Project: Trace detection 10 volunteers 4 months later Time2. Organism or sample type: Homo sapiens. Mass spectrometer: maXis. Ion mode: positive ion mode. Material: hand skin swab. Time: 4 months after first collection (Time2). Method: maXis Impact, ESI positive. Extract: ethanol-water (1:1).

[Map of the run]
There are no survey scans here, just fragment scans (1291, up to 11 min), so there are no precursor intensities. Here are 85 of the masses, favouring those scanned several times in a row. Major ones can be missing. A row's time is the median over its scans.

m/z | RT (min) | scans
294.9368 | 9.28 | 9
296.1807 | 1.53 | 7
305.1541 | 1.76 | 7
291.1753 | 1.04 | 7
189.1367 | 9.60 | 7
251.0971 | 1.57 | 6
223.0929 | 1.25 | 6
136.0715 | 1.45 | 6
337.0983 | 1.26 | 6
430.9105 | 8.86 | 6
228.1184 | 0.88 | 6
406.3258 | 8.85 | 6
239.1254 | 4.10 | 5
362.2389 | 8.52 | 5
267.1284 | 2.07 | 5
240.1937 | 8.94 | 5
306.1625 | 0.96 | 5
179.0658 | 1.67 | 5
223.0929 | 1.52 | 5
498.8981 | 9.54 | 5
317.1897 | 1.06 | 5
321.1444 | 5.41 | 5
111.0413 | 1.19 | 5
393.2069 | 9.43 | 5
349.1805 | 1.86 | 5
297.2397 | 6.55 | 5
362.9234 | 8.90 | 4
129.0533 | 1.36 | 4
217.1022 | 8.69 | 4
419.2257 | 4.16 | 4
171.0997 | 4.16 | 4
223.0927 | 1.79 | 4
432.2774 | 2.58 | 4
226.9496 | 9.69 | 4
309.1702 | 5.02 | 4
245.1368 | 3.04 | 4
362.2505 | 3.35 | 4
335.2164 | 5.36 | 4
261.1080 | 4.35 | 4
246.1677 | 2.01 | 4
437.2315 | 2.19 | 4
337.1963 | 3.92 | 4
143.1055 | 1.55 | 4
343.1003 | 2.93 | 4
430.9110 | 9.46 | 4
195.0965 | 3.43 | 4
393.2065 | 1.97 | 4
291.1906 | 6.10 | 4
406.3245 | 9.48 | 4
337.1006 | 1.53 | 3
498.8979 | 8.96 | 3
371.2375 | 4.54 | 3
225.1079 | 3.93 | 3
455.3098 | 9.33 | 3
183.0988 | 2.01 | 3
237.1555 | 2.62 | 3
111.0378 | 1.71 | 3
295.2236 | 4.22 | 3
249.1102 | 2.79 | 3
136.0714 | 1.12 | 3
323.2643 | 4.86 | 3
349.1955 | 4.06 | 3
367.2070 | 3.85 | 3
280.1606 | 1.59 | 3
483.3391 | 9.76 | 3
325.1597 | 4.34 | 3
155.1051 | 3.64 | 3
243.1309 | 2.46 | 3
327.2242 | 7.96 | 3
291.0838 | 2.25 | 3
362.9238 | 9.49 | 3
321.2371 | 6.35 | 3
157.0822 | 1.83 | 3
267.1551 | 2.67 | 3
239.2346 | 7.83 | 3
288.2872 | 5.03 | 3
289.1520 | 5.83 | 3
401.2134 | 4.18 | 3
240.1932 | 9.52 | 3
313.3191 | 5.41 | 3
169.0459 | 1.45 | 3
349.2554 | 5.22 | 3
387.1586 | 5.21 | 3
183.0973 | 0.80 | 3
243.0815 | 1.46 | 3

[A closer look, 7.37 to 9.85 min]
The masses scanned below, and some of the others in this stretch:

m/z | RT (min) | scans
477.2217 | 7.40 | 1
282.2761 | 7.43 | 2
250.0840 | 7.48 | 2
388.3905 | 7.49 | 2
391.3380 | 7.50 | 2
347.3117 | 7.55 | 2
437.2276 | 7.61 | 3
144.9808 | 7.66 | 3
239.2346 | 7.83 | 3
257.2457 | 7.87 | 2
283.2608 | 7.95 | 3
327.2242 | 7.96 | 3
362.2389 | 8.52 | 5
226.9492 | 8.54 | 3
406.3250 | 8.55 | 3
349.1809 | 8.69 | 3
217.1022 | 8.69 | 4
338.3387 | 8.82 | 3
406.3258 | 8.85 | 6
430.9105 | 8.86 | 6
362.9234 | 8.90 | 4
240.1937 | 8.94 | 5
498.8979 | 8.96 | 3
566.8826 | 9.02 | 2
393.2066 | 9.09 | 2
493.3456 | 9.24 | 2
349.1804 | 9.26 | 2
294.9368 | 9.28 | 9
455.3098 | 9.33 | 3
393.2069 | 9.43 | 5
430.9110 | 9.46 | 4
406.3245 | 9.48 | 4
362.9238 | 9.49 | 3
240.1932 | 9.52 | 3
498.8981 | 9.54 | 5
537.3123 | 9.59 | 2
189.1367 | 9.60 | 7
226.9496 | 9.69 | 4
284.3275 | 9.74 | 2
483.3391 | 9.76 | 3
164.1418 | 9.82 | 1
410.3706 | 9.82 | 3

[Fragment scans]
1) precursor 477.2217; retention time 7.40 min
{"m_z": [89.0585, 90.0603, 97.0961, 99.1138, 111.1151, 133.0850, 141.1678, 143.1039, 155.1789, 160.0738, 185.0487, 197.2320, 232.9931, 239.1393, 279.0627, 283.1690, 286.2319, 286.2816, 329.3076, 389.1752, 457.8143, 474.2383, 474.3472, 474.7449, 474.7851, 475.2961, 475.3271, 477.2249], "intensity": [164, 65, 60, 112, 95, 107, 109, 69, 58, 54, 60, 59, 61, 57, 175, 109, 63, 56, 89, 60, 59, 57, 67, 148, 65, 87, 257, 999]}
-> Best ion formula, uncertain: C27H34NaO6+. This spectrum alone may not be enough to confirm it.

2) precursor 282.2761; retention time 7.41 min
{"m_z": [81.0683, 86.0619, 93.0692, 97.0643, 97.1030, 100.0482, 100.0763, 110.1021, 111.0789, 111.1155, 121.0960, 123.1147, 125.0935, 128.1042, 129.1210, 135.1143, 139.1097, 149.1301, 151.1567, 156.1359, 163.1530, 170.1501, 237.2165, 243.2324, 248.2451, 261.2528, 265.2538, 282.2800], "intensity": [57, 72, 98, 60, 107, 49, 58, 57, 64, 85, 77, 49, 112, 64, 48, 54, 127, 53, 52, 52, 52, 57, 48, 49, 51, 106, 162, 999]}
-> Composition C18H36NO+; not identified further. This scan alone may not settle the call.

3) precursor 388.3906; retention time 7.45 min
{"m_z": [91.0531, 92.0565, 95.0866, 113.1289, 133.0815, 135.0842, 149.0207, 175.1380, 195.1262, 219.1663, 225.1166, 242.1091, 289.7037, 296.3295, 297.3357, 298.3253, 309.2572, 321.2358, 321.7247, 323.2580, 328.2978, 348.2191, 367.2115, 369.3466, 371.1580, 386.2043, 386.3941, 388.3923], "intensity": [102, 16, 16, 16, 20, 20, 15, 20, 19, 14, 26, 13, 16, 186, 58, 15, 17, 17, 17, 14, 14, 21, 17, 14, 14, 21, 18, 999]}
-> Fragments: 296.3295 C20H42N+, 91.0531 C7H7+. [M]+ of C27H50N; a weak lead is N-Benzyldimethylstearyl ammonium, CCCCCCCCCCCCCCCCCC[N+](C)(C)Cc1ccccc1 or something close to it. Confidence 0.58.

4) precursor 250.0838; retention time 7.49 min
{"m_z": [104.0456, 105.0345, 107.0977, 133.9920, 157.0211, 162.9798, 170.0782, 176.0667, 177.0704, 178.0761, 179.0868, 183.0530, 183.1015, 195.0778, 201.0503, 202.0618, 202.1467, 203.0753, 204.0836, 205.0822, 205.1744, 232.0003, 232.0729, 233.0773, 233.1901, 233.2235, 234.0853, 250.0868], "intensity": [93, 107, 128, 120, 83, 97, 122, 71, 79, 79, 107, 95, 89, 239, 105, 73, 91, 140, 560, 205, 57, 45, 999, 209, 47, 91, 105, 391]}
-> Neutral losses: H2O to 232.0729. Assigned ions: 232.0729 C16H10NO+, 105.0345 C7H5O+. Best ion formula, uncertain: C16H12NO2+.

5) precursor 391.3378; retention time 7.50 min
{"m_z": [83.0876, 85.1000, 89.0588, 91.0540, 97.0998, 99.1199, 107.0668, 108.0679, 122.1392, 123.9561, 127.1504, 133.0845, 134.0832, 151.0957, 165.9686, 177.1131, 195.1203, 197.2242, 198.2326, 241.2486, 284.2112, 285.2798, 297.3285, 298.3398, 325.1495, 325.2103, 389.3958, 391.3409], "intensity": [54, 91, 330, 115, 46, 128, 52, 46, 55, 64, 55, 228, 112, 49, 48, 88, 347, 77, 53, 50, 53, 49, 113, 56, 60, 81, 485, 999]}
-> Best ion formula, uncertain: C22H47O5+. This scan alone may not settle the call. Confidence 0.74.
Ranked candidates for C22H46O5 [M+H]+:
- 23% 2-[2-[2-(2-tetradecoxyethoxy)ethoxy]ethoxy]ethanol, CCCCCCCCCCCCCCOCCOCCOCCOCCO
- 4% 2-[2-[2-(2-tetradecan-6-yloxyethoxy)ethoxy]ethoxy]ethanol, CCCCCCCCC(CCCCC)OCCOCCOCCOCCO
- 4% 1-[2-[2-[2-(2-hexoxyethoxy)ethoxy]ethoxy]ethoxy]octane, CCCCCCCCOCCOCCOCCOCCOCCCCCC
- 3% 1-[2-[2-[2-(2-heptoxyethoxy)ethoxy]ethoxy]ethoxy]heptane, CCCCCCCOCCOCCOCCOCCOCCCCCCC
- 3% 2-[2-[2-(2-tetradecan-7-yloxyethoxy)ethoxy]ethoxy]ethanol, CCCCCCCC(CCCCCC)OCCOCCOCCOCCO
- 63% none of these

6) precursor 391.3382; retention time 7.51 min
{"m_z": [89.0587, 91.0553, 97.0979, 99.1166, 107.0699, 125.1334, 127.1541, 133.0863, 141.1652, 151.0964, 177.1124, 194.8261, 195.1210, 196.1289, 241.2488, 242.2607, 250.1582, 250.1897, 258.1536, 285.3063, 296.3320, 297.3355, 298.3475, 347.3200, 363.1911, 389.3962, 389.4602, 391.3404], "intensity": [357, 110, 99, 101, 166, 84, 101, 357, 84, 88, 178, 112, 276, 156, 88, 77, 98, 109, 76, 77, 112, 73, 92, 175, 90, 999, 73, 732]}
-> Best ion formula, uncertain: C22H47O5+. This scan alone may not settle the call.

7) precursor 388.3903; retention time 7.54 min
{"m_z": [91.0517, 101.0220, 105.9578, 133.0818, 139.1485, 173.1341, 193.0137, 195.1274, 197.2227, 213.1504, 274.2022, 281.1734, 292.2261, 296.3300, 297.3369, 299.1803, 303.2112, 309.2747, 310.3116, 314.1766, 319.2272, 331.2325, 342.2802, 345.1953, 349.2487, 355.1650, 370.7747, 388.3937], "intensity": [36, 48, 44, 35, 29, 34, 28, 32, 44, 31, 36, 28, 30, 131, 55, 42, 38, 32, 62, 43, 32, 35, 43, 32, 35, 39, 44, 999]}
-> Fragment formulas: 296.3300 C20H42N+, 173.1341 C13H17+, 139.1485 C10H19+. [M]+ of C27H50N; a weak lead is N-Benzyldimethylstearyl ammonium, CCCCCCCCCCCCCCCCCC[N+](C)(C)Cc1ccccc1 or something close to it.

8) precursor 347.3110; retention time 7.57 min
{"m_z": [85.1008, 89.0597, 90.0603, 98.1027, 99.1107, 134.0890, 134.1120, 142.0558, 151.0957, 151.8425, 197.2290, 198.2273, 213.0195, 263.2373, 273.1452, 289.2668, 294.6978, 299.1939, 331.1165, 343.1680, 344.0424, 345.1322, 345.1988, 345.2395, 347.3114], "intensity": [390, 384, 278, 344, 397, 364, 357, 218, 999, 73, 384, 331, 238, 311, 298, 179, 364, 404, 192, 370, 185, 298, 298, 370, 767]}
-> Composition C20H43O4+; not identified further. This scan alone may not settle the call. Much of the strong signal is not assigned to this ion.

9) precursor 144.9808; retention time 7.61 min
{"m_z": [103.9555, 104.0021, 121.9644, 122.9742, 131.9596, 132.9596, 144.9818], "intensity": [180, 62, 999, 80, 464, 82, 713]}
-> Reads as inorganic or metal-containing ion. Confidence 0.80.

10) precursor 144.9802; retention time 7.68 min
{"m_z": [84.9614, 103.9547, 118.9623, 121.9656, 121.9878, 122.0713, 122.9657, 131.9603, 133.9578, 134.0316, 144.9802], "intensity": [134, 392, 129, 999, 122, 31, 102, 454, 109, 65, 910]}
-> Reads as inorganic or metal-containing ion. Confidence 0.80.

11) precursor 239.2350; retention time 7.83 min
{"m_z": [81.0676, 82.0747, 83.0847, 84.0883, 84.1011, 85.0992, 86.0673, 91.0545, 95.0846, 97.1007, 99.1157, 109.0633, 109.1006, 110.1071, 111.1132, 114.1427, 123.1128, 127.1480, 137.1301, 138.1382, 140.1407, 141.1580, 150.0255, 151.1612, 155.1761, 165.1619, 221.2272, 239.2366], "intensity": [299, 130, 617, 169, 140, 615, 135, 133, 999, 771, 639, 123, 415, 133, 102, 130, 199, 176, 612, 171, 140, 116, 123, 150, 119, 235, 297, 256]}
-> Neutral losses: H2O to 221.2272. Fragment formulas: 99.1157 C7H15+, 97.1007 C7H13+, 95.0846 C7H11+. Best ion formula, uncertain: C16H31O+. Confidence 0.62.

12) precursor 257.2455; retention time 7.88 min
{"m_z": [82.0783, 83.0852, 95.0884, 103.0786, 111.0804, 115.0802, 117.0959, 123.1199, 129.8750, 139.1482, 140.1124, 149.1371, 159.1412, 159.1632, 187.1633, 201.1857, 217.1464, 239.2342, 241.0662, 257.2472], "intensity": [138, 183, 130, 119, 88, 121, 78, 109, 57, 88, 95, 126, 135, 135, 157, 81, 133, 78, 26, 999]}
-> Neutral losses: H2O to 239.2342, C4H8 to 201.1857. Best ion formula, uncertain: C16H33O2+. This scan alone may not settle the call.

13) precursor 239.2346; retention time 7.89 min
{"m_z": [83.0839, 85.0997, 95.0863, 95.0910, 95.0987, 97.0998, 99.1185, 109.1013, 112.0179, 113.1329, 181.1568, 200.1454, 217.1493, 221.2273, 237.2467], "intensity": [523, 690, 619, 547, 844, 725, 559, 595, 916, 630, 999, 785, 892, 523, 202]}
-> Assigned product ions: 181.1568 C12H21O+, 113.1329 C8H17+, 109.1013 C8H13+, 97.0998 C7H13+, 95.0863 C7H11+, 85.0997 C6H13+. Best ion formula, uncertain: C16H31O+. Confidence 0.59.

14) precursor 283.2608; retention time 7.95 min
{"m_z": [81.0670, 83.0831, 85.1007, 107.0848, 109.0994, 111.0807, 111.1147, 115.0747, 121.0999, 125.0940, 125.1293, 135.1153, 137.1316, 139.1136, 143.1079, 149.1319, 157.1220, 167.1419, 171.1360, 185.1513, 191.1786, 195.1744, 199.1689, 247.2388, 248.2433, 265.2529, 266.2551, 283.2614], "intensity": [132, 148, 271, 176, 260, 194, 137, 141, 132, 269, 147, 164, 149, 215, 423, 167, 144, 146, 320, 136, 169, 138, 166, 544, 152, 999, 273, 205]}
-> Neutral losses: H2O to 265.2529, 2 H2O to 247.2388. Peaks explained: 265.2529 C18H33O+, 247.2388 C18H31+, 171.1360 C10H19O2+, 143.1079 C8H15O2+, 125.0940 C8H13O+, 85.1007 C6H13+. Best ion formula, uncertain: C18H35O2+. Confidence 0.80.

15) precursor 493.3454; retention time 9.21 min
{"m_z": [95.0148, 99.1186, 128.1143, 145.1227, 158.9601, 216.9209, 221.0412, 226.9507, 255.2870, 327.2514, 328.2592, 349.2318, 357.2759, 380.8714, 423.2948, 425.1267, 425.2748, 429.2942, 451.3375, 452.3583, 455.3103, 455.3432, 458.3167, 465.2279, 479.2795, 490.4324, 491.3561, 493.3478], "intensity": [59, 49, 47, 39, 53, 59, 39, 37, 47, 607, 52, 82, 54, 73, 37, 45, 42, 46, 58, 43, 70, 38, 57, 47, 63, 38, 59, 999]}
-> Assigned ions: 349.2318 C19H34NaO4+, 145.1227 C8H17O2+, 99.1186 C7H15+. Best ion formula, uncertain: C27H50NaO6+.

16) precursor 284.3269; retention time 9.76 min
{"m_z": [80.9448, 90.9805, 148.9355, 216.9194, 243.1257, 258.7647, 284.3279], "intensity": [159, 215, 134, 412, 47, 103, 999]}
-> Reads as inorganic or metal-containing ion. This scan alone may not settle the call. Confidence 0.78.

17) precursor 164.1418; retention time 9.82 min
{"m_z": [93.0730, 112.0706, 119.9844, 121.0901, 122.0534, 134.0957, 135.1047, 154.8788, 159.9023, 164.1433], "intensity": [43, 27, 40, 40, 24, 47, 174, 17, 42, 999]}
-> Ion C11H18N+, likely [M+H]+ of C11H17N; structure open. Confidence 0.76.

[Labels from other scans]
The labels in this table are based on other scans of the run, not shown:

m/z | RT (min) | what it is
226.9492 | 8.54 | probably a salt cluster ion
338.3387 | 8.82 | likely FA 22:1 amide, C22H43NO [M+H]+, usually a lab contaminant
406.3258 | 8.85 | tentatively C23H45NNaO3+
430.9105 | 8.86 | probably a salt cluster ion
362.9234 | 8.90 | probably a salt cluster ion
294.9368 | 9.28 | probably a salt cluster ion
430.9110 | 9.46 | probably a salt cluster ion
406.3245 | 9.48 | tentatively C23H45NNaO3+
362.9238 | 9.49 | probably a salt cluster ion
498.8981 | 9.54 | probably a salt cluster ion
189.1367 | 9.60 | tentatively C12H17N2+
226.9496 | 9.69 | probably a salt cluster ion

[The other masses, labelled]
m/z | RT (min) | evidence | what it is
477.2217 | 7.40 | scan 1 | tentatively C27H34NaO6+
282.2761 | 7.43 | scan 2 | probably C18H36NO+
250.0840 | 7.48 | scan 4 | tentatively C16H12NO2+
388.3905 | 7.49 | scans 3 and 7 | tentatively N-Benzyldimethylstearyl ammonium or an isomer, C27H50N [M]+, usually a lab contaminant
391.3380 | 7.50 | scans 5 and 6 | tentatively C22H47O5+, in a PEG-type series, so probably a contaminant
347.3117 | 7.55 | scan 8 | probably C20H43O4+ (the spectrum may be mixed), in a PEG-type series, so probably a contaminant
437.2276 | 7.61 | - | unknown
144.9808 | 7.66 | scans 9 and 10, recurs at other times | probably an inorganic or metal-containing ion (perhaps background, or a peak's tail)
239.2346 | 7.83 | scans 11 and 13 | tentatively C16H31O+
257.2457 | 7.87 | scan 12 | tentatively C16H33O2+
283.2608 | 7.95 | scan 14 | tentatively C18H35O2+
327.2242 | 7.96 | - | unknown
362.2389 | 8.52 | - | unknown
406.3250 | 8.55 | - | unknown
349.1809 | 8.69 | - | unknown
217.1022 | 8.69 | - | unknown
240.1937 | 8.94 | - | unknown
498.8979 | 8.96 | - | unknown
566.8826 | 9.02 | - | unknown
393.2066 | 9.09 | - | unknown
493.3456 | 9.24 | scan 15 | tentatively C27H50NaO6+
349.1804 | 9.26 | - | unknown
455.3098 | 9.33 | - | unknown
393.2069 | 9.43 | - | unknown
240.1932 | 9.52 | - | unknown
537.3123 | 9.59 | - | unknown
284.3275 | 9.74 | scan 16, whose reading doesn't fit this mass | unknown
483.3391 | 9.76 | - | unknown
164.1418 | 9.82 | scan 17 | probably C11H17N [M+H]+
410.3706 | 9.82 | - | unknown